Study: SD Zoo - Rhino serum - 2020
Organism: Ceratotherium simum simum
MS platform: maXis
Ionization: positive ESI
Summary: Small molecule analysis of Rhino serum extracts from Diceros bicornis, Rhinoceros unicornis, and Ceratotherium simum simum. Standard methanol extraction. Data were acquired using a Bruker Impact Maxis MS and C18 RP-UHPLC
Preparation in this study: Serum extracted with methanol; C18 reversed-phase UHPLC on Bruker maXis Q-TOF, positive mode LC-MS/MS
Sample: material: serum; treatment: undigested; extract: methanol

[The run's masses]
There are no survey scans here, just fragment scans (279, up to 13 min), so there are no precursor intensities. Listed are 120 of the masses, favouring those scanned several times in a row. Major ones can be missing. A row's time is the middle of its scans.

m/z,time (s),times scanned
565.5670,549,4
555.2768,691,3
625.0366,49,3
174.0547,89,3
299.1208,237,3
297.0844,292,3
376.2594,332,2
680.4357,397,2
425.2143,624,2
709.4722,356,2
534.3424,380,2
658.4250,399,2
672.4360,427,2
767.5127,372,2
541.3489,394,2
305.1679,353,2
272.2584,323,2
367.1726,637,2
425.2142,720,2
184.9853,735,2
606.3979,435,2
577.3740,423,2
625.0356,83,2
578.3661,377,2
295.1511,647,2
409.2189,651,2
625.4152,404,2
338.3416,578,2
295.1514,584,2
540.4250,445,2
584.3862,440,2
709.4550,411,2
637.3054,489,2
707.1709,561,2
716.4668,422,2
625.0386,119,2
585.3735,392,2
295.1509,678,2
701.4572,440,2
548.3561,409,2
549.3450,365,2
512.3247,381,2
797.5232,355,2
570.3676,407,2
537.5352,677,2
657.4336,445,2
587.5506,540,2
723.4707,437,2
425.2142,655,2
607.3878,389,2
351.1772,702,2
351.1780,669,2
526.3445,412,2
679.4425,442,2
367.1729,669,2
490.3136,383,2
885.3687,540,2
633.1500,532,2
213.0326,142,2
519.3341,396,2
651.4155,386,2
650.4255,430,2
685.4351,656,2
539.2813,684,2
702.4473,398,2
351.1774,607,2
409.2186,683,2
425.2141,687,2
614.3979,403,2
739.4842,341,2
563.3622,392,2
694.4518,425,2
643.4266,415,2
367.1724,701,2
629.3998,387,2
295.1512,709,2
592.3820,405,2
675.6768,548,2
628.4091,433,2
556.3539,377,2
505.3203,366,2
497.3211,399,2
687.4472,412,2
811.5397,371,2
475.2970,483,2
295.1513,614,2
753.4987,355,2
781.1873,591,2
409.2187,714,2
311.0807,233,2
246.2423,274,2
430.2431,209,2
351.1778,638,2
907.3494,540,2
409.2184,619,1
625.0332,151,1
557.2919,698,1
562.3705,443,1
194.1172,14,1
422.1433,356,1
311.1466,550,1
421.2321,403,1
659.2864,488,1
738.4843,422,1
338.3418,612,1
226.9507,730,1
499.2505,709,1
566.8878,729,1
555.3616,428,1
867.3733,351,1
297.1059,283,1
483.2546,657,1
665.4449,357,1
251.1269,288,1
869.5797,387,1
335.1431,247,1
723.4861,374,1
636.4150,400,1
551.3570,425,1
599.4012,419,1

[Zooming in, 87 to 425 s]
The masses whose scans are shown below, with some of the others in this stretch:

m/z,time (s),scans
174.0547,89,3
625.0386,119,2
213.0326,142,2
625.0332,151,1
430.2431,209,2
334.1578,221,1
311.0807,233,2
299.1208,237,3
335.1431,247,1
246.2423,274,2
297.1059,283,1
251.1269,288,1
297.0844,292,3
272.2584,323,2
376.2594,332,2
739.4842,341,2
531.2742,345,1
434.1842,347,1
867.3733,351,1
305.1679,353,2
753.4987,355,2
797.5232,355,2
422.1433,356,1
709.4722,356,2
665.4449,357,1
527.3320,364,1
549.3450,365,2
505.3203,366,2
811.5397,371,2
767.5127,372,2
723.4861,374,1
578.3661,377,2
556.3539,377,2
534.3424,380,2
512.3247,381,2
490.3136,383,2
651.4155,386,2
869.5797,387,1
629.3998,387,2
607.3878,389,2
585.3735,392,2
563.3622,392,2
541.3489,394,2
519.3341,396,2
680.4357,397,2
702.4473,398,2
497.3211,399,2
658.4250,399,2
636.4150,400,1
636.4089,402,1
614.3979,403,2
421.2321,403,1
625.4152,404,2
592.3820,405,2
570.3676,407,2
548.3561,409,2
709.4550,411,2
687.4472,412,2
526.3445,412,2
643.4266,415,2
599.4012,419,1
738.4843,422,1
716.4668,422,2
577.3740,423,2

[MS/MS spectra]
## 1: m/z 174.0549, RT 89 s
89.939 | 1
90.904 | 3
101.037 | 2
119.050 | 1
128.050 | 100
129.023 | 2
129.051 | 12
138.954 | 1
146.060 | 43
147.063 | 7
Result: Tentatively 2-quinolinecarboxylic acid, O=C(O)c1ccc2ccccc2n1 (C10H7NO2, [M+H]+).
Chance of each structure for C10H7NO2 [M+H]+: 2-quinolinecarboxylic acid, O=C(O)c1ccc2ccccc2n1 0.64 | not listed 0.36
Peak formulas, by exact mass: 146.060 C9H8NO+ (CO lost) | 128.050 C9H6N+ (CH2O2 lost)

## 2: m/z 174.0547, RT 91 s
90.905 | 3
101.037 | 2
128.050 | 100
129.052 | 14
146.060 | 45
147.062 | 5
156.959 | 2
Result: Tentatively 2-quinolinecarboxylic acid, O=C(O)c1ccc2ccccc2n1 (C10H7NO2, [M+H]+).
Chance of each structure for C10H7NO2 [M+H]+: 2-quinolinecarboxylic acid, O=C(O)c1ccc2ccccc2n1 0.64 | not listed 0.36
Peak formulas, by exact mass: 146.060 C9H8NO+ (CO lost) | 128.050 C9H6N+ (CH2O2 lost)

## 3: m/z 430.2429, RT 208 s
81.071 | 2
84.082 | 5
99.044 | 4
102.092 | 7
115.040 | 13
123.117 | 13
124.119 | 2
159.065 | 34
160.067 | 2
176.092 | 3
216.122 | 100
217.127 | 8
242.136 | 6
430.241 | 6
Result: Likely COC(=O)CCC(=O)OCCN1C(C)(C)CC(OC(=O)CCC(=O)OC)CC1(C)C (C21H35NO8, [M+H]+).
Chance of each structure for C21H35NO8 [M+H]+: COC(=O)CCC(=O)OCCN1C(C)(C)CC(OC(=O)CCC(=O)OC)CC1(C)C 0.78 | not listed 0.22
Peak formulas, by exact mass: 430.241 C21H36NO8+ (precursor) | 216.122 C10H18NO4+ | 159.065 C7H11O4+ (piece *CCOC(=O)CCC(=O)OC) | 123.117 C9H15+ | 115.040 C5H7O3+ (piece *C(=O)CCC(=O)OC) | 99.044 C5H7O2+ | 84.082 C5H10N+ tetrahydropyridinium (piperidine type)

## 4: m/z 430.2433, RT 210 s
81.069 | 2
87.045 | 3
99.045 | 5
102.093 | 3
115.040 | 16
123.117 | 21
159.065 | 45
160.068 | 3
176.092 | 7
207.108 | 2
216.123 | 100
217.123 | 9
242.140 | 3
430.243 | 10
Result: Likely COC(=O)CCC(=O)OCCN1C(C)(C)CC(OC(=O)CCC(=O)OC)CC1(C)C (C21H35NO8, [M+H]+).
Chance of each structure for C21H35NO8 [M+H]+: COC(=O)CCC(=O)OCCN1C(C)(C)CC(OC(=O)CCC(=O)OC)CC1(C)C 0.78 | not listed 0.22
Peak formulas, by exact mass: 430.243 C21H36NO8+ (precursor) | 217.123 C14H17O2+ | 216.123 C10H18NO4+ | 176.092 C7H14NO4+ | 159.065 C7H11O4+ (piece *CCOC(=O)CCC(=O)OC) | 123.117 C9H15+ | 115.040 C5H7O3+ (piece *C(=O)CCC(=O)OC) | 99.045 C5H7O2+

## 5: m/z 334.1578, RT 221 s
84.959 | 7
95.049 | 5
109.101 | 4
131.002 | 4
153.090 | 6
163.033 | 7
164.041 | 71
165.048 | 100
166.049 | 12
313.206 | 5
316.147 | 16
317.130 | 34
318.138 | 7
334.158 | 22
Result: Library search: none. Formula candidates: C17H24N3O2S+ 0.74. Assuming C17H24N3O2S+: assigned ions: 317.130 C17H21N2O2S+, 316.147 C17H22N3OS+, 165.048 C8H9N2S+, 163.033 C8H7N2S+, 109.101 C8H13+, 95.049 C6H7O+. Precursor loses NH3 to 317.130, H2O to 316.147.

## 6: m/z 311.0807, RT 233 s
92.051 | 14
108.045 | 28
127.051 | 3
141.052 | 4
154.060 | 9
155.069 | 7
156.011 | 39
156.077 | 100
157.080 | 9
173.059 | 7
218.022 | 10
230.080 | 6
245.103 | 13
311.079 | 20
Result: Likely Sulfadimethoxine, COc1cc(NS(=O)(=O)c2ccc(N)cc2)nc(OC)n1 (C12H14N4O4S, [M+H]+). Class: Benzene and substituted derivatives.
Chance of each structure for C12H14N4O4S [M+H]+: Sulfadimethoxine, COc1cc(NS(=O)(=O)c2ccc(N)cc2)nc(OC)n1 0.79 | sulphamoprine, COc1cc(OC)nc(NS(=O)(=O)c2ccc(N)cc2)n1 0.09 | Sulfadoxine, COc1ncnc(NS(=O)(=O)c2ccc(N)cc2)c1OC 0.05 | not listed 0.07
Peak formulas, by exact mass: 311.079 C12H15N4O4S+ (precursor) | 245.103 C12H13N4O2+ (H2O2S lost) | 218.022 C6H8N3O4S+ (piece *S(=O)(=O)Nc1cc(OC)nc(OC)n1) | 156.077 C6H10N3O2+ (piece *Nc1cc(OC)nc(OC)n1) | 156.011 C6H6NO2S+ (piece *S(=O)(=O)c1ccc(N)cc1) | 154.060 C6H8N3O2+ (piece *Nc1cc(OC)nc(OC)n1) | 108.045 C6H6NO+ | 92.051 C6H6N+ (piece *c1ccc(N)cc1)

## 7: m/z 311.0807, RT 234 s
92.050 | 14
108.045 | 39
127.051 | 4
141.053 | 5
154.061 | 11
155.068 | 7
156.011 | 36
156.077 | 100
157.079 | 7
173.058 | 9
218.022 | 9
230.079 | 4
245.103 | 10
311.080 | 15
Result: Likely Sulfadimethoxine, COc1cc(NS(=O)(=O)c2ccc(N)cc2)nc(OC)n1 (C12H14N4O4S, [M+H]+). Class: Benzene and substituted derivatives.
Chance of each structure for C12H14N4O4S [M+H]+: Sulfadimethoxine, COc1cc(NS(=O)(=O)c2ccc(N)cc2)nc(OC)n1 0.79 | sulphamoprine, COc1cc(OC)nc(NS(=O)(=O)c2ccc(N)cc2)n1 0.09 | Sulfadoxine, COc1ncnc(NS(=O)(=O)c2ccc(N)cc2)c1OC 0.05 | not listed 0.07
Peak formulas, by exact mass: 311.080 C12H15N4O4S+ (precursor) | 245.103 C12H13N4O2+ (H2O2S lost) | 218.022 C6H8N3O4S+ (piece *S(=O)(=O)Nc1cc(OC)nc(OC)n1) | 156.077 C6H10N3O2+ (piece *Nc1cc(OC)nc(OC)n1) | 156.011 C6H6NO2S+ (piece *S(=O)(=O)c1ccc(N)cc1) | 154.061 C6H8N3O2+ (piece *Nc1cc(OC)nc(OC)n1) | 108.045 C6H6NO+ | 92.050 C6H6N+ (piece *c1ccc(N)cc1)

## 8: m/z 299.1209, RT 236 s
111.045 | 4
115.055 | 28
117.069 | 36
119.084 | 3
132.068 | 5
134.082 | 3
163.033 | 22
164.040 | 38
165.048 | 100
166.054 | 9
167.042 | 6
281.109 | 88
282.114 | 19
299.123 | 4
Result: Tentatively Cc1ccc2nc(SCC(C)(O)c3ccccc3)[nH]c2c1 (C17H18N2OS, [M+H]+). Class: Benzimidazoles.
Chance of each structure for C17H18N2OS [M+H]+: Cc1ccc2nc(SCC(C)(O)c3ccccc3)[nH]c2c1 0.64 | not listed 0.36
Peak formulas, by exact mass: 299.123 C17H19N2OS+ (precursor) | 281.109 C17H17N2S+ (H2O lost) | 165.048 C8H9N2S+ (C9H10O lost) | 164.040 C8H8N2S+• | 163.033 C8H7N2S+ (C9H12O lost) | 115.055 C9H7+ (C8H12N2OS lost)

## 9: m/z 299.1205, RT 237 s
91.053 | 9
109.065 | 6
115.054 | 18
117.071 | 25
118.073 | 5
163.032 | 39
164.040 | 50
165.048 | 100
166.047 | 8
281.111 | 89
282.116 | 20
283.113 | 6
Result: Tentatively Cc1ccc2nc(SCC(C)(O)c3ccccc3)[nH]c2c1 (C17H18N2OS, [M+H]+). Class: Benzimidazoles.
Chance of each structure for C17H18N2OS [M+H]+: Cc1ccc2nc(SCC(C)(O)c3ccccc3)[nH]c2c1 0.64 | not listed 0.36
Peak formulas, by exact mass: 281.111 C17H17N2S+ (H2O lost) | 165.048 C8H9N2S+ (C9H10O lost) | 164.040 C8H8N2S+• | 163.032 C8H7N2S+ (C9H12O lost) | 117.071 C9H9+ (C8H10N2OS lost) | 115.054 C9H7+ (C8H12N2OS lost) | 109.065 C7H9O+ (C10H10N2S lost) | 91.053 C7H7+

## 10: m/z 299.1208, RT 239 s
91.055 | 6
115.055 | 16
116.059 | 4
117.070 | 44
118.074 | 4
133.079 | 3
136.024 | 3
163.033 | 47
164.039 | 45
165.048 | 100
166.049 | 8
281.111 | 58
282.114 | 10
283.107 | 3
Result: Tentatively Cc1ccc2nc(SCC(C)(O)c3ccccc3)[nH]c2c1 (C17H18N2OS, [M+H]+). Class: Benzimidazoles.
Chance of each structure for C17H18N2OS [M+H]+: Cc1ccc2nc(SCC(C)(O)c3ccccc3)[nH]c2c1 0.64 | not listed 0.36
Peak formulas, by exact mass: 281.111 C17H17N2S+ (H2O lost) | 165.048 C8H9N2S+ (C9H10O lost) | 163.033 C8H7N2S+ (C9H12O lost) | 117.070 C9H9+ (C8H10N2OS lost) | 115.055 C9H7+ (C8H12N2OS lost) | 91.055 C7H7+

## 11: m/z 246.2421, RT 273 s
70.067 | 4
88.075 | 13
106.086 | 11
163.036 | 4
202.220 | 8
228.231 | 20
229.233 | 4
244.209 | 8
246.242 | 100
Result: Composition C14H32NO2+; not identified further. This scan alone may not settle the call.
Peak formulas, by exact mass: 246.242 C14H32NO2+ (precursor) | 228.231 C14H30NO+ (H2O lost)

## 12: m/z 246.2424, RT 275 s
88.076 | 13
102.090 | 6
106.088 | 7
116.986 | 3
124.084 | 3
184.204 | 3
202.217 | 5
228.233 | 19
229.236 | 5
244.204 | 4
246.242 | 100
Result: C14H32NO2+; most likely C14H31NO2 as [M+H]+. No structure assigned. This scan alone may not settle the call.
Chance of each structure: 2-[decyl(2-hydroxyethyl)amino]ethanol, CCCCCCCCCCN(CCO)CCO as [M+H]+ 0.38 | Myristic acid, CCCCCCCCCCCCCC(=O)O as [M+NH4]+ 0.07 | not listed 0.55
Peak formulas, by exact mass: 246.242 C14H32NO2+ (precursor) | 228.233 C14H30NO+ (H2O lost) | 202.217 C12H28NO+ (C2H4O lost) | 88.076 C4H10NO+ (C10H22O lost)

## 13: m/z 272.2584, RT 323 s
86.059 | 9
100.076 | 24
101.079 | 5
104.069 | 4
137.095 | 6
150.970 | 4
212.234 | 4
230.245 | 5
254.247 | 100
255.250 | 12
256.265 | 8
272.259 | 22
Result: C16H34NO2+; most likely C16H33NO2 as [M+H]+. No structure assigned.
Chance of each structure for C16H33NO2 [M+H]+: CCCCCCCCCCCCN1CCOC(O)C1 (in silico) 0.11 | not listed 0.89
Peak formulas, by exact mass: 272.259 C16H34NO2+ (precursor) | 254.247 C16H32NO+ (H2O lost) | 137.095 C9H13O+ | 100.076 C5H10NO+ (C11H24O lost)

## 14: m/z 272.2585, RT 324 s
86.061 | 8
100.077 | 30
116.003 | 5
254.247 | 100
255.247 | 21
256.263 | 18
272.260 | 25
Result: C16H34NO2+; most likely C16H33NO2 as [M+H]+. No structure assigned.
Chance of each structure for C16H33NO2 [M+H]+: CCCCCCCCCCCCN1CCOC(O)C1 (in silico) 0.11 | not listed 0.89
Peak formulas, by exact mass: 272.260 C16H34NO2+ (precursor) | 254.247 C16H32NO+ (H2O lost) | 86.061 C4H8NO+ (C12H26O lost)

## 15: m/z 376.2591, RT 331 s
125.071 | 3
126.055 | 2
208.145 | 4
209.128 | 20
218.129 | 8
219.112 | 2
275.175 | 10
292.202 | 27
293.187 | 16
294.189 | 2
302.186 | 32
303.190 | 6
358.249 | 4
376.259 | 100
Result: Likely CC(C)(C)C(=O)Nc1cc(NC(=O)C(C)(C)C)cc(NC(=O)C(C)(C)C)c1 (C21H33N3O3, [M+H]+). Class: Benzene and substituted derivatives.
Chance of each structure for C21H33N3O3 [M+H]+: CC(C)(C)C(=O)Nc1cc(NC(=O)C(C)(C)C)cc(NC(=O)C(C)(C)C)c1 0.71 | not listed 0.29
Peak formulas, by exact mass: 376.259 C21H34N3O3+ (precursor) | 358.249 C21H32N3O2+ (H2O lost) | 302.186 C17H24N3O2+ (C4H10O lost) | 293.187 C16H25N2O3+ (C5H9N lost) | 292.202 C16H26N3O2+ (piece *Nc1cc(NC(=O)C(C)(C)C)cc(NC(=O)C(C)(C)C)c1) | 275.175 C16H23N2O2+ (piece *c1cc(NC(=O)C(C)(C)C)cc(NC(=O)C(C)(C)C)c1) | 219.112 C12H15N2O2+ (C9H19NO lost) | 218.129 C12H16N3O+ (C9H18O2 lost) | 209.128 C11H17N2O2+ (C10H17NO lost) | 208.145 C11H18N3O+ (C10H16O2 lost) | 126.055 C6H8NO2+ | 125.071 C6H9N2O+

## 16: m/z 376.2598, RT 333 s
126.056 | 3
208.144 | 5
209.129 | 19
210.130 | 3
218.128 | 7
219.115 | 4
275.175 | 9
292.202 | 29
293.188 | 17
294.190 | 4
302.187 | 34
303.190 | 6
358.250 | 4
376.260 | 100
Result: Likely CC(C)(C)C(=O)Nc1cc(NC(=O)C(C)(C)C)cc(NC(=O)C(C)(C)C)c1 (C21H33N3O3, [M+H]+).
Chance of each structure for C21H33N3O3 [M+H]+: CC(C)(C)C(=O)Nc1cc(NC(=O)C(C)(C)C)cc(NC(=O)C(C)(C)C)c1 0.71 | not listed 0.29
Peak formulas, by exact mass: 376.260 C21H34N3O3+ (precursor) | 358.250 C21H32N3O2+ (H2O lost) | 302.187 C17H24N3O2+ (C4H10O lost) | 292.202 C16H26N3O2+ (piece *Nc1cc(NC(=O)C(C)(C)C)cc(NC(=O)C(C)(C)C)c1) | 275.175 C16H23N2O2+ (piece *c1cc(NC(=O)C(C)(C)C)cc(NC(=O)C(C)(C)C)c1) | 218.128 C12H16N3O+ (C9H18O2 lost) | 209.129 C11H17N2O2+ (C10H17NO lost) | 208.144 C11H18N3O+ (C10H16O2 lost)

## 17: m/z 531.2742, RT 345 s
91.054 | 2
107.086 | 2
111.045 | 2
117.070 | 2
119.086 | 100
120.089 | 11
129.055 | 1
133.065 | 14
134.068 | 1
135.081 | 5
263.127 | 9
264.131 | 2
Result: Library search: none. Formula candidates: C25H43N2O8S+ 0.09. Low-mass fragments fit 119.086 C9H11+.

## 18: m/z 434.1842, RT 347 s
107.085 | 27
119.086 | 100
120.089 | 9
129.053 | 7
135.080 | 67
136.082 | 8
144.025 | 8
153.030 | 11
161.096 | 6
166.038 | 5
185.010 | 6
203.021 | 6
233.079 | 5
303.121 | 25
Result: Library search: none. No formula scored well. Low-mass fragments fit 119.086 C9H11+, 107.085 C8H11+.

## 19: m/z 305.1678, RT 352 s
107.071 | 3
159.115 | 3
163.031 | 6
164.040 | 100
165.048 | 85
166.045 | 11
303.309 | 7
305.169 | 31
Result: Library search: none. Formula candidates: C17H25N2OS+ 0.39.

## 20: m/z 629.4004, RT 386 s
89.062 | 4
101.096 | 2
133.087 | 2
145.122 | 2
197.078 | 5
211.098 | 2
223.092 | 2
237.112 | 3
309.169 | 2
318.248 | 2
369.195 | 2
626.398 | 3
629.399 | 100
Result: Ion formula probably C35H58NaO8+. This scan alone may not settle the call.
Peak formulas, by exact mass: 629.399 C35H58NaO8+ (precursor) | 237.112 C13H17O4+ | 211.098 C11H15O4+ | 197.078 C8H14NaO4+ | 145.122 C8H17O2+ | 101.096 C6H13O+

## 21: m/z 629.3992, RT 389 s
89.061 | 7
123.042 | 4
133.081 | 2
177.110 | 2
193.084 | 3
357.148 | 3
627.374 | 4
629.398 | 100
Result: Ion formula probably C35H58NaO8+. This scan alone may not settle the call.

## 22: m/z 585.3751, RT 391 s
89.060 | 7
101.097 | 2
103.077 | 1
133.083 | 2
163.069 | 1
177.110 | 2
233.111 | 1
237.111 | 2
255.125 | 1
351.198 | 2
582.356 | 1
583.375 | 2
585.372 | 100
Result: Ion formula probably C28H58O10P+. This scan alone may not settle the call.

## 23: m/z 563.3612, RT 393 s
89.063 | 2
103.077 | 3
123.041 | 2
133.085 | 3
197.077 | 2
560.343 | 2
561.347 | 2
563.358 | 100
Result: Ion formula probably C32H51O8+. This scan alone may not settle the call.

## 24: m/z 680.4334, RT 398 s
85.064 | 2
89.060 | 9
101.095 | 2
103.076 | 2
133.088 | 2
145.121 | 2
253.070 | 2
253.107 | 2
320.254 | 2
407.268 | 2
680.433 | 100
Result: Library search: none. No formula scored well. Low-mass fragments fit 103.076 C5H11O2+, 89.060 C4H9O2+. Possible markers: 89.060 (polyethylene glycol unit).

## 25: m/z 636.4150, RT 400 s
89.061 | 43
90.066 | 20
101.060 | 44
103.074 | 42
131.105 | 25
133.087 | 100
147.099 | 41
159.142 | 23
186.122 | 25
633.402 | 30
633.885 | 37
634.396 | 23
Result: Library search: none. No formula scored well. Low-mass fragments fit 133.087 C6H13O3+, 101.060 C5H9O2+. Possible markers: 133.087 (polyethylene glycol unit).

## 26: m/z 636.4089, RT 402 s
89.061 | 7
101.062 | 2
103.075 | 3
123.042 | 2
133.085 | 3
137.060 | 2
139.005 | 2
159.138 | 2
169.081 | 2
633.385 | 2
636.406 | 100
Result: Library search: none. No formula scored well. Low-mass fragments fit 159.138 C9H19O2+, 89.061 C4H9O2+. Possible markers: 89.061 (polyethylene glycol unit).

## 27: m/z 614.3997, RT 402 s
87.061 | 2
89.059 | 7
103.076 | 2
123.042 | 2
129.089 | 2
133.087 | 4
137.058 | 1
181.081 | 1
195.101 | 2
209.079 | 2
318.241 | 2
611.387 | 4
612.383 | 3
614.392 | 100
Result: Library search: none. No formula scored well. Low-mass fragments fit 133.087 C6H13O3+, 103.076 C5H11O2+, 89.059 C4H9O2+. Possible markers: 133.087 (polyethylene glycol unit), 89.059 (polyethylene glycol unit).

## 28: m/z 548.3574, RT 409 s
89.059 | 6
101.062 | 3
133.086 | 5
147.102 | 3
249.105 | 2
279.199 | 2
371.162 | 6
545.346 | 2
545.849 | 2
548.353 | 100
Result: Ion formula probably C24H55NO10P+. This scan alone may not settle the call.
Peak formulas, by exact mass: 548.353 C24H55NO10P+ (precursor) | 279.199 C20H25N+• | 147.102 C7H15O3+ | 133.086 C6H13O3+ | 89.059 C4H9O2+

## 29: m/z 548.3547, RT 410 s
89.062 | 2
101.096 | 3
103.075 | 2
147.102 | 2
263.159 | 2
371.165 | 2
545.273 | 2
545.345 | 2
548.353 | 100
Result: Ion formula probably C24H55NO10P+. This scan alone may not settle the call.

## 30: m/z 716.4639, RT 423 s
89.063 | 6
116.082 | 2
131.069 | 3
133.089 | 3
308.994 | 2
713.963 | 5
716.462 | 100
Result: Ion formula probably C34H70NO12S+.

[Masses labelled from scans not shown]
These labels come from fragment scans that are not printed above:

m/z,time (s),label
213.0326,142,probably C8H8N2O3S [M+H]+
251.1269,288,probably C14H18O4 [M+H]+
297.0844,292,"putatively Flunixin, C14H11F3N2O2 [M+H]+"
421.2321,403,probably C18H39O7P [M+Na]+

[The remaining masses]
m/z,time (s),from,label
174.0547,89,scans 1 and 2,"tentatively 2-quinolinecarboxylic acid, C10H7NO2 [M+H]+"
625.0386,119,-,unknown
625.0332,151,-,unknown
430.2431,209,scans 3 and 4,"likely COC(=O)CCC(=O)OCCN1C(C)(C)CC(OC(=O)CCC(=O)OC)CC1(C)C, C21H35NO8 [M+H]+, usually a lab contaminant"
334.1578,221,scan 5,unknown
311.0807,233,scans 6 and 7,"likely Sulfadimethoxine, C12H14N4O4S [M+H]+, often an added standard"
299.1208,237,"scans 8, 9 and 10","tentatively Cc1ccc2nc(SCC(C)(O)c3ccccc3)[nH]c2c1, C17H18N2OS [M+H]+"
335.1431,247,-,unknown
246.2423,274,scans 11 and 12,probably C14H31NO2 [M+H]+
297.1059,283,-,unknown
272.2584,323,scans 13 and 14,probably C16H33NO2 [M+H]+
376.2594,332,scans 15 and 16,"likely CC(C)(C)C(=O)Nc1cc(NC(=O)C(C)(C)C)cc(NC(=O)C(C)(C)C)c1, C21H33N3O3 [M+H]+, usually a lab contaminant"
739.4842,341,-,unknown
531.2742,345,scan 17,unknown
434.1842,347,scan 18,unknown
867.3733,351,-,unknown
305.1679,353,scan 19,unknown
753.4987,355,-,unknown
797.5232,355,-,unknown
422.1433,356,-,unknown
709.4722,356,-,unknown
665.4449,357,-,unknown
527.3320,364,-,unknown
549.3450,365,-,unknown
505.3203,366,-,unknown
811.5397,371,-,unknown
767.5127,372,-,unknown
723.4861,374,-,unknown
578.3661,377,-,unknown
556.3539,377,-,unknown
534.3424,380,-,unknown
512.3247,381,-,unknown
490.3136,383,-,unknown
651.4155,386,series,"likely an ethoxylated polymer, in a series 44.026 Da apart in neutral mass"
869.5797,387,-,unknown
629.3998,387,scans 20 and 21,"tentatively C35H58NaO8+, in a PEG-type series, so probably a contaminant"
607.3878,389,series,"likely an ethoxylated polymer, in a series 44.026 Da apart in neutral mass"
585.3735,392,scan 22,"tentatively C28H58O10P+, in a PEG-type series, so probably a contaminant"
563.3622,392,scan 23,"tentatively C32H51O8+, in a PEG-type series, so probably a contaminant"
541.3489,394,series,"likely an ethoxylated polymer, in a series 44.026 Da apart in neutral mass"
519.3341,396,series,"likely an ethoxylated polymer, in a series 44.026 Da apart in neutral mass"
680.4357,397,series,"likely an ethoxylated polymer, in a series 44.026 Da apart in neutral mass"
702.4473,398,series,"likely an ethoxylated polymer, in a series 44.026 Da apart in neutral mass"
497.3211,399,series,"likely an ethoxylated polymer, in a series 44.026 Da apart in neutral mass"
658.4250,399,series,"likely an ethoxylated polymer, in a series 44.026 Da apart in neutral mass"
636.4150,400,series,"likely an ethoxylated polymer, in a series 44.026 Da apart in neutral mass"
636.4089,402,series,"likely an ethoxylated polymer, in a series 44.026 Da apart in neutral mass"
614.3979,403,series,"likely an ethoxylated polymer, in a series 44.026 Da apart in neutral mass"
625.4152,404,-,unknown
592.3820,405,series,"likely an ethoxylated polymer, in a series 44.026 Da apart in neutral mass"
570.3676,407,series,"likely an ethoxylated polymer, in a series 44.026 Da apart in neutral mass"
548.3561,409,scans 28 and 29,"tentatively C24H55NO10P+, in a PEG-type series, so probably a contaminant"
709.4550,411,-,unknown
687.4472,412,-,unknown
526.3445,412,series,"likely an ethoxylated polymer, in a series 44.026 Da apart in neutral mass"
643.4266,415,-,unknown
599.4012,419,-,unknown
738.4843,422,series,"likely an ethoxylated polymer, in a series 44.026 Da apart in neutral mass"
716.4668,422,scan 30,"tentatively C34H70NO12S+, in a PEG-type series, so probably a contaminant"
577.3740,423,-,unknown